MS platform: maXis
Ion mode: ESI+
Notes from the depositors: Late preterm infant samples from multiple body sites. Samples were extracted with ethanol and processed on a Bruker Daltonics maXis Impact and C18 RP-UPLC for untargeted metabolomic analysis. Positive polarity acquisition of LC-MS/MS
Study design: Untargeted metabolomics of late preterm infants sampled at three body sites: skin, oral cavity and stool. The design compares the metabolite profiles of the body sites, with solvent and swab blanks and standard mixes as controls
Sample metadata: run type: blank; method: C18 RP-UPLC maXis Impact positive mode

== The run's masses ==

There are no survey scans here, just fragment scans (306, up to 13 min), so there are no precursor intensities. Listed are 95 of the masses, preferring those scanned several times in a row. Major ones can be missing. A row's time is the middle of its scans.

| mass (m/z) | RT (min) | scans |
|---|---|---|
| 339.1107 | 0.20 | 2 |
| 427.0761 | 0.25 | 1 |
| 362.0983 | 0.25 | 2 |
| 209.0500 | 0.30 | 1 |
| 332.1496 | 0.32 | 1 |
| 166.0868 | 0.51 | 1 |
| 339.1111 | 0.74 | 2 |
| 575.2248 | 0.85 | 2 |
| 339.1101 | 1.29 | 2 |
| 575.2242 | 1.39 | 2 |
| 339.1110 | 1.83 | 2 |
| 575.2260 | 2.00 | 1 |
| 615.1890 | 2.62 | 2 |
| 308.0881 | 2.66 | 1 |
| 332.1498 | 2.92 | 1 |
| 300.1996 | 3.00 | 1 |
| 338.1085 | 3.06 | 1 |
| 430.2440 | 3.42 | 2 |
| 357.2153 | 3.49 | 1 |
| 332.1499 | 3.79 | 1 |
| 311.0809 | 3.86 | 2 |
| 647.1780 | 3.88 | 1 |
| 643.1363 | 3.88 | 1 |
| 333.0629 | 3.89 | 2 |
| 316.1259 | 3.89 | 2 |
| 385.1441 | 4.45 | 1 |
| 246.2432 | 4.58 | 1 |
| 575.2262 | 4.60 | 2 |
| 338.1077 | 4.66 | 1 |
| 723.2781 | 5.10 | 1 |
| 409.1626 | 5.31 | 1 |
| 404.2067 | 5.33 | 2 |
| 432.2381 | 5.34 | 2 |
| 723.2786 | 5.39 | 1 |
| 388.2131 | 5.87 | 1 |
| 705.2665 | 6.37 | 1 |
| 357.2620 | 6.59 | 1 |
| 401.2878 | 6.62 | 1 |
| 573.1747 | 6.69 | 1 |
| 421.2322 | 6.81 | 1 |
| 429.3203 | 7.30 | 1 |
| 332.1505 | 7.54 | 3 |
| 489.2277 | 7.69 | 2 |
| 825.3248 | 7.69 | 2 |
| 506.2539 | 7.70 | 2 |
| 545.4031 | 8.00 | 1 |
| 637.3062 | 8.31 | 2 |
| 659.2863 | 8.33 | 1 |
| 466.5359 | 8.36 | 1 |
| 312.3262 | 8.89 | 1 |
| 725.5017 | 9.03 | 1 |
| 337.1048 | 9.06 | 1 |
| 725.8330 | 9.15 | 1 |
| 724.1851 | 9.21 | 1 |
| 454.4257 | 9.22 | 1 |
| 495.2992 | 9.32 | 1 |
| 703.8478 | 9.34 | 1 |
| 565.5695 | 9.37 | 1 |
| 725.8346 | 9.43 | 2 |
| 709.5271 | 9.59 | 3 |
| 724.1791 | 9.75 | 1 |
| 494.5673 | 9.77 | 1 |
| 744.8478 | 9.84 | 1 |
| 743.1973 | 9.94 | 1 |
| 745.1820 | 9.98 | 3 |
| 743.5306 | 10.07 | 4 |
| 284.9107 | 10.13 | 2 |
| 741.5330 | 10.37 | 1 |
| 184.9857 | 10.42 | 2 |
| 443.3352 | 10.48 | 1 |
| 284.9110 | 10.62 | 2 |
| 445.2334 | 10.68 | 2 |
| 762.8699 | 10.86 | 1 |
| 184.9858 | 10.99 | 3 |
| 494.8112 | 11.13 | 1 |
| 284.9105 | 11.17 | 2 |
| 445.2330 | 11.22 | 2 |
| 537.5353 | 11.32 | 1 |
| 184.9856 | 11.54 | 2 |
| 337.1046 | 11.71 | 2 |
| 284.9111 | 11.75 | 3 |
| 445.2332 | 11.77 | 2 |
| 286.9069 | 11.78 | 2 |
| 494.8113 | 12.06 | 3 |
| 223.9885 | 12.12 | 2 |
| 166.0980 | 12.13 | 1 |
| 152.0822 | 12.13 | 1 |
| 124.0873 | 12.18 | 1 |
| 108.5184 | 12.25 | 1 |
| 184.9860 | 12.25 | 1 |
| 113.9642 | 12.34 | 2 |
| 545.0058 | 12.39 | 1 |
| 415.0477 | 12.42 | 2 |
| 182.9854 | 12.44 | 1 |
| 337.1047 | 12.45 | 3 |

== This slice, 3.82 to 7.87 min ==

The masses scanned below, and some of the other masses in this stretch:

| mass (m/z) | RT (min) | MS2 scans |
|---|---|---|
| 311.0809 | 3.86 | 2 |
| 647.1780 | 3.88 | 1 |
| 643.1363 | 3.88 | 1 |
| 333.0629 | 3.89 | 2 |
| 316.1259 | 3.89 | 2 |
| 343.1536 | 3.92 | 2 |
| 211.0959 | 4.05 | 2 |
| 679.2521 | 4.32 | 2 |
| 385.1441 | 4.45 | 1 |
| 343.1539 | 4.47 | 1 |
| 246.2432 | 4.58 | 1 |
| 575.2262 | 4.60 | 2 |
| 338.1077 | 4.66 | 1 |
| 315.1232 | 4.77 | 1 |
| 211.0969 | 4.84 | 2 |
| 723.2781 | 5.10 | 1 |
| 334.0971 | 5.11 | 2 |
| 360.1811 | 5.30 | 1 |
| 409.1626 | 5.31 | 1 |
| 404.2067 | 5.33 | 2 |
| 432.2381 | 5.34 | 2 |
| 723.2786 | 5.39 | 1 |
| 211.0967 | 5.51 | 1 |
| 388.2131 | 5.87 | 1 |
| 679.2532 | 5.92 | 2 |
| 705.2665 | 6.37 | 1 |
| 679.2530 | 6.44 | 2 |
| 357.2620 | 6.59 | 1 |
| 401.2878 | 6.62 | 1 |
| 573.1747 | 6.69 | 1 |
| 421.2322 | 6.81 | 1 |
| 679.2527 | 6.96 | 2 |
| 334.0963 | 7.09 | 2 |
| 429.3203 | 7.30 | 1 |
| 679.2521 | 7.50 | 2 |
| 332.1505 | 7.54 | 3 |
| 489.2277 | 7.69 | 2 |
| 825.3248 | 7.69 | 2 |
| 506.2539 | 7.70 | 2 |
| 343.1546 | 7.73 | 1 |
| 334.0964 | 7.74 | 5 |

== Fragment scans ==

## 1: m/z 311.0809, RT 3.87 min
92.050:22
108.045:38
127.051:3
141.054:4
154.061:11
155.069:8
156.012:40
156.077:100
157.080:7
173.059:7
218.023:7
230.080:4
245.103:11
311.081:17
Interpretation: [M+H]+ of C12H14N4O4S, probably Sulfadimethoxine, COc1cc(NS(=O)(=O)c2ccc(N)cc2)nc(OC)n1. Likely class: Benzene and substituted derivatives.
Peak formulas, by exact mass:
92.050: C6H6N+ (*c1ccc(N)cc1)
108.045: C6H6NO+
154.061: C6H8N3O2+ (*Nc1cc(OC)nc(OC)n1)
156.012: C6H6NO2S+ (*S(=O)(=O)c1ccc(N)cc1)
156.077: C6H10N3O2+ (*Nc1cc(OC)nc(OC)n1)
218.023: C6H8N3O4S+ (*S(=O)(=O)Nc1cc(OC)nc(OC)n1)
245.103: C12H13N4O2+ (H2O2S lost)
311.081: precursor
Possible structures for C12H14N4O4S [M+H]+ (probability):
Sulfadimethoxine, COc1cc(NS(=O)(=O)c2ccc(N)cc2)nc(OC)n1, p=0.79
sulphamoprine, COc1cc(OC)nc(NS(=O)(=O)c2ccc(N)cc2)n1, p=0.09
Sulfadoxine, COc1ncnc(NS(=O)(=O)c2ccc(N)cc2)c1OC, p=0.05
something else, p=0.07

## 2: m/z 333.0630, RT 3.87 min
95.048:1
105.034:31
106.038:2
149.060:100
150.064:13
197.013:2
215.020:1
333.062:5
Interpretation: Comes out with scan 1, and the two masses fit one molecule, C12H14N4O4S, as [M+H]+ there and [M+Na]+ here. [M+Na]+ of C12H14N4O4S, probably Sulfadimethoxine, COc1cc(NS(=O)(=O)c2ccc(N)cc2)nc(OC)n1. Likely class: Benzene and substituted derivatives. This ion alone may not settle the call.
Peak formulas, by exact mass:
105.034: C7H5O+
149.060: C9H9O2+
333.062: precursor

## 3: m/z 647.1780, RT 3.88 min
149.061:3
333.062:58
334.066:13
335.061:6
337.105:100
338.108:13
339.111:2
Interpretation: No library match. Ranked ion formulas (unconfirmed): C27H35O18+, score 0.17; C34H31O13+, score 0.14.

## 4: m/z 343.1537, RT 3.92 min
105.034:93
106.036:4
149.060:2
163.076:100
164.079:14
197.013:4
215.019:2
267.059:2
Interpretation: Tentatively Di(propylene glycol) dibenzoate, CC(COCC(C)OC(=O)c1ccccc1)OC(=O)c1ccccc1 (C20H22O5, [M+H]+).
Peak formulas, by exact mass:
105.034: C7H5O+
163.076: C10H11O2+
Possible structures for C20H22O5 [M+H]+ (probability):
Di(propylene glycol) dibenzoate, CC(COCC(C)OC(=O)c1ccccc1)OC(=O)c1ccccc1, p=0.61
2-(2-benzoyloxypropoxy)propyl benzoate, CC(COC(=O)c1ccccc1)OCC(C)OC(=O)c1ccccc1, p=0.11
3-(3-benzoyloxypropoxy)propyl benzoate, O=C(OCCCOCCCOC(=O)c1ccccc1)c1ccccc1, p=0.10
2-(1-benzoyloxypropan-2-yloxy)propyl benzoate, CC(COC(=O)c1ccccc1)OC(C)COC(=O)c1ccccc1, p=0.09
something else, p=0.09

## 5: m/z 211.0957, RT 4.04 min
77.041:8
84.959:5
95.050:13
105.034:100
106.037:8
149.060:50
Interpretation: [M+H]+ of C11H14O4, probably 2-(2-Hydroxyethoxy)ethyl benzoate, O=C(OCCOCCO)c1ccccc1.
Peak formulas, by exact mass:
95.050: C6H7O+
105.034: C7H5O+ benzoyl
149.060: C9H9O2+ (*CCOC(=O)c1ccccc1)
Possible structures for C11H14O4 [M+H]+ (probability):
2-(2-Hydroxyethoxy)ethyl benzoate, O=C(OCCOCCO)c1ccccc1, p=0.74
something else, p=0.26

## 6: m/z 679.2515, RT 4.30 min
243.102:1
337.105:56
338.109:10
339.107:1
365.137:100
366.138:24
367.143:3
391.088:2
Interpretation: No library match. Ranked ion formulas (unconfirmed): C40H39O10+, score 0.12.

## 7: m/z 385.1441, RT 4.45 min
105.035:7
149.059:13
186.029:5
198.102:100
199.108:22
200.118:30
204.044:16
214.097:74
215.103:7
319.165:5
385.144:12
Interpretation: Likely formula C18H20N6O2S ([M+H]+, ion C18H21N6O2S+).
Peak formulas, by exact mass:
200.118: C12H14N3+
214.097: C12H12N3O+
319.165: C18H19N6+ (H2O2S lost)
385.144: precursor
Possible structures for C18H20N6O2S [M+H]+ (probability):
Cc1cc(C)nc(Nc2ccc(S(=O)(=O)Nc3nc(C)cc(C)n3)cc2)n1 (in silico), p=0.23
something else, p=0.77

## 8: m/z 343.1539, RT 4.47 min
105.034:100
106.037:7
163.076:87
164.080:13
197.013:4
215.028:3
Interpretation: Tentatively Di(propylene glycol) dibenzoate, CC(COCC(C)OC(=O)c1ccccc1)OC(=O)c1ccccc1 (C20H22O5, [M+H]+).
Peak formulas, by exact mass:
105.034: C7H5O+
163.076: C10H11O2+
Possible structures for C20H22O5 [M+H]+ (probability):
Di(propylene glycol) dibenzoate, CC(COCC(C)OC(=O)c1ccccc1)OC(=O)c1ccccc1, p=0.61
2-(2-benzoyloxypropoxy)propyl benzoate, CC(COC(=O)c1ccccc1)OCC(C)OC(=O)c1ccccc1, p=0.11
3-(3-benzoyloxypropoxy)propyl benzoate, O=C(OCCCOCCCOC(=O)c1ccccc1)c1ccccc1, p=0.10
2-(1-benzoyloxypropan-2-yloxy)propyl benzoate, CC(COC(=O)c1ccccc1)OC(C)COC(=O)c1ccccc1, p=0.09
something else, p=0.09

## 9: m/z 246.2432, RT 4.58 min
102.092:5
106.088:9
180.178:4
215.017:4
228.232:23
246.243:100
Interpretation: The ion is C14H32NO2+.
Peak formulas, by exact mass:
102.092: C5H12NO+
106.088: C4H12NO2+
228.232: C14H30NO+ (H2O lost)
246.243: precursor

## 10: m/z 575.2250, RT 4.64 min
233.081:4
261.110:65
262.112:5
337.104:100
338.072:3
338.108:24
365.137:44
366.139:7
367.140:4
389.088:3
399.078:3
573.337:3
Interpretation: Best ion formula, uncertain: C31H36NaO9+.

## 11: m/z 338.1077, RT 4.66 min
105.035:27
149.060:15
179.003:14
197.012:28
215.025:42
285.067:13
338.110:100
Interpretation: Best ion formula, uncertain: C18H18NaO5+. What was isolated is the M+1 isotope of that ion.

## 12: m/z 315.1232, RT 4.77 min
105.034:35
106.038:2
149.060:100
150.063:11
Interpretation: Tentatively Diethylene glycol dibenzoate, O=C(OCCOCCOC(=O)c1ccccc1)c1ccccc1 (C18H18O5, [M+H]+).
Peak formulas, by exact mass:
105.034: C7H5O+
149.060: C9H9O2+
Possible structures for C18H18O5 [M+H]+ (probability):
Diethylene glycol dibenzoate, O=C(OCCOCCOC(=O)c1ccccc1)c1ccccc1, p=0.56
something else, p=0.44

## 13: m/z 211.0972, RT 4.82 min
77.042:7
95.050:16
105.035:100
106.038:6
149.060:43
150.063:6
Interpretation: [M+H]+ of C11H14O4, probably 2-(2-Hydroxyethoxy)ethyl benzoate, O=C(OCCOCCO)c1ccccc1. Likely class: Benzene and substituted derivatives.
Peak formulas, by exact mass:
95.050: C6H7O+
105.035: C7H5O+ benzoyl
149.060: C9H9O2+ (*CCOC(=O)c1ccccc1)
Possible structures for C11H14O4 [M+H]+ (probability):
2-(2-Hydroxyethoxy)ethyl benzoate, O=C(OCCOCCO)c1ccccc1, p=0.75
something else, p=0.25

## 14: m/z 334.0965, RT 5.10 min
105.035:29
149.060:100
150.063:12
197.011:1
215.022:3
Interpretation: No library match. Formula: undetermined.

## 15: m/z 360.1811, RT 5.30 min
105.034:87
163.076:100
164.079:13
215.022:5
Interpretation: Tentatively Di(propylene glycol) dibenzoate, CC(COCC(C)OC(=O)c1ccccc1)OC(=O)c1ccccc1 (C20H22O5, [M+NH4]+). Likely class: Benzene and substituted derivatives.
Peak formulas, by exact mass:
105.034: C7H5O+
163.076: C10H11O2+
Possible structures for C20H22O5 [M+NH4]+ (probability):
Di(propylene glycol) dibenzoate, CC(COCC(C)OC(=O)c1ccccc1)OC(=O)c1ccccc1, p=0.63
2-(2-benzoyloxypropoxy)propyl benzoate, CC(COC(=O)c1ccccc1)OCC(C)OC(=O)c1ccccc1, p=0.14
2-(1-benzoyloxypropan-2-yloxy)propyl benzoate, CC(COC(=O)c1ccccc1)OC(C)COC(=O)c1ccccc1, p=0.06
3-(3-benzoyloxypropoxy)propyl benzoate, O=C(OCCCOCCCOC(=O)c1ccccc1)c1ccccc1, p=0.04
something else, p=0.13

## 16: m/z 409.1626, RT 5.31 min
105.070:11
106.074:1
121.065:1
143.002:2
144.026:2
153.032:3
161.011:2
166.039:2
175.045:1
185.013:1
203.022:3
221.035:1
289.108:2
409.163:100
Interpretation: Best ion formula, uncertain: C22H26NaO6+. A better scan would help confirm this.
Peak formulas, by exact mass:
105.070: C8H9+
121.065: C8H9O+
409.163: precursor

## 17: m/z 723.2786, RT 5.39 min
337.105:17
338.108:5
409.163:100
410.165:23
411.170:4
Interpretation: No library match. Ranked ion formulas (unconfirmed): C42H43O11+, score 0.18.

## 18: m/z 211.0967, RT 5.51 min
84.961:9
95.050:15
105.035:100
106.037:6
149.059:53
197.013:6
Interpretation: [M+H]+ of C11H14O4, probably 2-(2-Hydroxyethoxy)ethyl benzoate, O=C(OCCOCCO)c1ccccc1.
Peak formulas, by exact mass:
95.050: C6H7O+
105.035: C7H5O+ benzoyl
149.059: C9H9O2+ (*CCOC(=O)c1ccccc1)
Possible structures for C11H14O4 [M+H]+ (probability):
2-(2-Hydroxyethoxy)ethyl benzoate, O=C(OCCOCCO)c1ccccc1, p=0.74
something else, p=0.26

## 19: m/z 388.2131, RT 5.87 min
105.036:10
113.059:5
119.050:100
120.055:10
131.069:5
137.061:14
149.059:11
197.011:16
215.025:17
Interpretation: Best ion formula, uncertain: C22H30NO5+.
Peak formulas, by exact mass:
113.059: C6H9O2+
119.050: C8H7O+
131.069: C6H11O3+
137.061: C8H9O2+
149.059: C9H9O2+
Possible structures for C22H26O5 [M+NH4]+ (probability):
3-[3-(4-methylbenzoyl)oxypropoxy]propyl 4-methylbenzoate, Cc1ccc(C(=O)OCCCOCCCOC(=O)c2ccc(C)cc2)cc1, p=0.11
something else, p=0.89

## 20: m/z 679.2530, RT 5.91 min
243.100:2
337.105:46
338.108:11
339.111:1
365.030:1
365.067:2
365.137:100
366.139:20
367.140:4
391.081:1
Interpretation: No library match. Ranked ion formulas (unconfirmed): C40H39O10+, score 0.13.

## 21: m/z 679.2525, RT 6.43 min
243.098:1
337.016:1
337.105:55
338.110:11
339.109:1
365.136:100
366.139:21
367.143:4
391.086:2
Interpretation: Likely formula C19H20O5 ([2M+Na]+, ion C38H40NaO10+). This ion alone may not settle the call.

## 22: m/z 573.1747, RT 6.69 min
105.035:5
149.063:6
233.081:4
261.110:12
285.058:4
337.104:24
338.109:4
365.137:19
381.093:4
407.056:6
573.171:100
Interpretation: Likely formula C30H30O10 ([M+Na]+, ion C30H30NaO10+). A better scan would help confirm this.
Peak formulas, by exact mass:
105.035: C7H5O+
573.171: precursor
Possible structures for C30H30O10 [M+Na]+ (probability):
O=C(OCCOCCOC(=O)c1ccccc1C(=O)OCCOCCOC(=O)c1ccccc1)c1ccccc1 (in silico), p=0.13
something else, p=0.87

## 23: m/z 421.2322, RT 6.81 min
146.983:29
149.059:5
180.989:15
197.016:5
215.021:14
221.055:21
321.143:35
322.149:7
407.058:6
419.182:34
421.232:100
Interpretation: [M+Na]+ of C18H39O7P, probably Tri(butoxyethyl)phosphate, CCCCOCCOP(=O)(OCCOCCCC)OCCOCCCC. Likely class: Organic phosphoric acids and derivatives. A better scan would help confirm this.
Peak formulas, by exact mass:
321.143: C12H27NaO6P+
421.232: precursor
Possible structures for C18H39O7P [M+Na]+ (probability):
Tri(butoxyethyl)phosphate, CCCCOCCOP(=O)(OCCOCCCC)OCCOCCCC, p=0.80
tris[2-(2-methylpropoxy)ethyl] phosphate, CC(C)COCCOP(=O)(OCCOCC(C)C)OCCOCC(C)C, p=0.03
something else, p=0.17

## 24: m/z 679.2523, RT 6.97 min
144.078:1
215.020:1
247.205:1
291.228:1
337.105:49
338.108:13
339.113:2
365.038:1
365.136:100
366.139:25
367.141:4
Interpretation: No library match. Ranked ion formulas (unconfirmed): C40H39O10+, score 0.17.

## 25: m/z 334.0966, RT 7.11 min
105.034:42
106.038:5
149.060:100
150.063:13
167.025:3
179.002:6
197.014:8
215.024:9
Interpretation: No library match. Formula: undetermined.

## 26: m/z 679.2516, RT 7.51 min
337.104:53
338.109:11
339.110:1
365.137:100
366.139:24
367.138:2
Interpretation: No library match. Ranked ion formulas (unconfirmed): C40H39O10+, score 0.14.

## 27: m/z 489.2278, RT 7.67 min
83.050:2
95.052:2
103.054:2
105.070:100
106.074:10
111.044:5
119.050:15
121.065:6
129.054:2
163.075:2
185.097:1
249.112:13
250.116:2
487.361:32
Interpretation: Best ion formula, uncertain: C30H33O6+. This ion alone may not settle the call.
Peak formulas, by exact mass:
105.070: C8H9+
111.044: C6H7O2+
119.050: C8H7O+
121.065: C8H9O+
249.112: C14H17O4+

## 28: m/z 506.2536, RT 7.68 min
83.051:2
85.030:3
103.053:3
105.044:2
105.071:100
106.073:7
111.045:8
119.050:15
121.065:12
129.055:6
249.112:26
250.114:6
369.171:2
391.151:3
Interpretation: [M+NH4]+ of C30H32O6; a weak lead is Cc1ccc(C2OCC(C3OC(c4ccc(C)cc4)OC4COC(c5ccc(C)cc5)OC43)O2)cc1 or something close to it.
Peak formulas, by exact mass:
105.071: C8H9+
111.045: C6H7O2+
119.050: C8H7O+
121.065: C8H9O+
129.055: C6H9O3+
249.112: C14H17O4+
Possible structures for C30H32O6 [M+NH4]+ (probability):
Cc1ccc(C2OCC(C3OC(c4ccc(C)cc4)OC4COC(c5ccc(C)cc5)OC43)O2)cc1, p=0.19
something else, p=0.81

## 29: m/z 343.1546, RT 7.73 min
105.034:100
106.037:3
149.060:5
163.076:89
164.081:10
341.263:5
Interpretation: Tentatively Di(propylene glycol) dibenzoate, CC(COCC(C)OC(=O)c1ccccc1)OC(=O)c1ccccc1 (C20H22O5, [M+H]+).
Peak formulas, by exact mass:
105.034: C7H5O+
149.060: C9H9O2+
163.076: C10H11O2+
Possible structures for C20H22O5 [M+H]+ (probability):
Di(propylene glycol) dibenzoate, CC(COCC(C)OC(=O)c1ccccc1)OC(=O)c1ccccc1, p=0.61
2-(2-benzoyloxypropoxy)propyl benzoate, CC(COC(=O)c1ccccc1)OCC(C)OC(=O)c1ccccc1, p=0.11
3-(3-benzoyloxypropoxy)propyl benzoate, O=C(OCCCOCCCOC(=O)c1ccccc1)c1ccccc1, p=0.10
2-(1-benzoyloxypropan-2-yloxy)propyl benzoate, CC(COC(=O)c1ccccc1)OC(C)COC(=O)c1ccccc1, p=0.09
something else, p=0.09

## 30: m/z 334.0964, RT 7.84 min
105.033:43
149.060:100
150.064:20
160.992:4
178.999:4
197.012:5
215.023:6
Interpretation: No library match. Ranked ion formulas (unconfirmed): C11H21NNaO7S+, score 0.14.

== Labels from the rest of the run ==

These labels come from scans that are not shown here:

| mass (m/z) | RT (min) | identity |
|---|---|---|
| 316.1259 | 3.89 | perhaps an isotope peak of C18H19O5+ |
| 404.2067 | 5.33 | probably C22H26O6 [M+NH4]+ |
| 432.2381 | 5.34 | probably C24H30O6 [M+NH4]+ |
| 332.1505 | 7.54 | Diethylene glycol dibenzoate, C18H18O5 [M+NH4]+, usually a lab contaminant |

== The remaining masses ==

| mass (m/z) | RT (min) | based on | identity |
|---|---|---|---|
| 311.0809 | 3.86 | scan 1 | likely Sulfadimethoxine, C12H14N4O4S [M+H]+, often an added standard |
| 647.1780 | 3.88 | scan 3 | unassigned |
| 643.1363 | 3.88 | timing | probably [2M+Na]+ of the molecule that gives 311.0809 (likely Sulfadimethoxine), often an added standard |
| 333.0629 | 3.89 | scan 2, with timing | probably [M+Na]+ of the molecule that gives 311.0809 (likely Sulfadimethoxine), often an added standard |
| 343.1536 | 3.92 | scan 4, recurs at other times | tentatively Di(propylene glycol) dibenzoate, C20H22O5 [M+H]+, usually a lab contaminant (perhaps background, or a peak's tail) |
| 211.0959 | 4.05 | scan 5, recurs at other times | likely 2-(2-Hydroxyethoxy)ethyl benzoate, C11H14O4 [M+H]+, usually a lab contaminant (perhaps background, or a peak's tail) |
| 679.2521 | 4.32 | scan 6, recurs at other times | unassigned (perhaps background, or a peak's tail) |
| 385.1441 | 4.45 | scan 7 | probably C18H20N6O2S [M+H]+ |
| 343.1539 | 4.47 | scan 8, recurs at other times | tentatively Di(propylene glycol) dibenzoate, C20H22O5 [M+H]+, usually a lab contaminant (perhaps background, or a peak's tail) |
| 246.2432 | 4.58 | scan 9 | C14H32NO2+ |
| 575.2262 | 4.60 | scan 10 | tentatively C31H36NaO9+ |
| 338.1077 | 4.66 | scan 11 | perhaps an isotope peak of C18H18NaO5+ |
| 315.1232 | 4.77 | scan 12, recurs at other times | tentatively Diethylene glycol dibenzoate, C18H18O5 [M+H]+, usually a lab contaminant (perhaps background, or a peak's tail) |
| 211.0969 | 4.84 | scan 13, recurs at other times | likely 2-(2-Hydroxyethoxy)ethyl benzoate, C11H14O4 [M+H]+, usually a lab contaminant (perhaps background, or a peak's tail) |
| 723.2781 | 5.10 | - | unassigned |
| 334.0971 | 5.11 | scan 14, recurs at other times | unassigned (perhaps background, or a peak's tail) |
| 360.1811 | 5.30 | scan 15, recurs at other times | tentatively Di(propylene glycol) dibenzoate, C20H22O5 [M+NH4]+, usually a lab contaminant (perhaps background, or a peak's tail) |
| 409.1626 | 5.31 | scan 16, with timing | probably [M+Na]+ of the molecule that gives 404.2067 (C22H26O6) |
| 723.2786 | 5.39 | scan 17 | unassigned |
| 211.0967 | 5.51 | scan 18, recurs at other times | likely 2-(2-Hydroxyethoxy)ethyl benzoate, C11H14O4 [M+H]+, usually a lab contaminant (perhaps background, or a peak's tail) |
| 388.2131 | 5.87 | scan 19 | tentatively C22H30NO5+ |
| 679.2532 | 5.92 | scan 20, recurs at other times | unassigned (perhaps background, or a peak's tail) |
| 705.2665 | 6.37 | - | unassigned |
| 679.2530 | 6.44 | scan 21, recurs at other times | probably C19H20O5 [2M+Na]+ (perhaps background, or a peak's tail) |
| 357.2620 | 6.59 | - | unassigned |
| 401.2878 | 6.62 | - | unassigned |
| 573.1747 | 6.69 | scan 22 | probably C30H30O10 [M+Na]+ |
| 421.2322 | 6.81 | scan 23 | likely Tri(butoxyethyl)phosphate, C18H39O7P [M+Na]+, usually a lab contaminant |
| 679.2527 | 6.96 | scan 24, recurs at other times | unassigned (perhaps background, or a peak's tail) |
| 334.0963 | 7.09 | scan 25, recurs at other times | unassigned (perhaps background, or a peak's tail) |
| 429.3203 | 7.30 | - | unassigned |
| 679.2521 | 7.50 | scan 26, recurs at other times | unassigned (perhaps background, or a peak's tail) |
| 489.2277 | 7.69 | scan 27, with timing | probably [M+H]+ of the molecule that gives 506.2539 (C30H32O6), usually a lab contaminant |
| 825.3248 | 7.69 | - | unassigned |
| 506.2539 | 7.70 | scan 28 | tentatively Cc1ccc(C2OCC(C3OC(c4ccc(C)cc4)OC4COC(c5ccc(C)cc5)OC43)O2)cc1 or an isomer, C30H32O6 [M+NH4]+, usually a lab contaminant |
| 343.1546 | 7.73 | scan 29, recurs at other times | tentatively Di(propylene glycol) dibenzoate, C20H22O5 [M+H]+, usually a lab contaminant (perhaps background, or a peak's tail) |
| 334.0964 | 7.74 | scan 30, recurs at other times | unassigned (perhaps background, or a peak's tail) |

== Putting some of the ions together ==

- At 3.86 min, 3 masses probably come from one molecule, likely Sulfadimethoxine (C12H14N4O4S), often an added standard: 311.0809 [M+H]+, 333.0629 [M+Na]+ and 643.1363 [2M+Na]+.
- At 5.33 min, 2 masses probably come from one molecule, C22H26O6: 404.2067 [M+NH4]+ and 409.1626 [M+Na]+.
- At 7.70 min, 2 masses probably come from one molecule, tentatively Cc1ccc(C2OCC(C3OC(c4ccc(C)cc4)OC4COC(c5ccc(C)cc5)OC43)O2)cc1 or an isomer (C30H32O6), usually a lab contaminant: 506.2539 [M+NH4]+ and 489.2277 [M+H]+.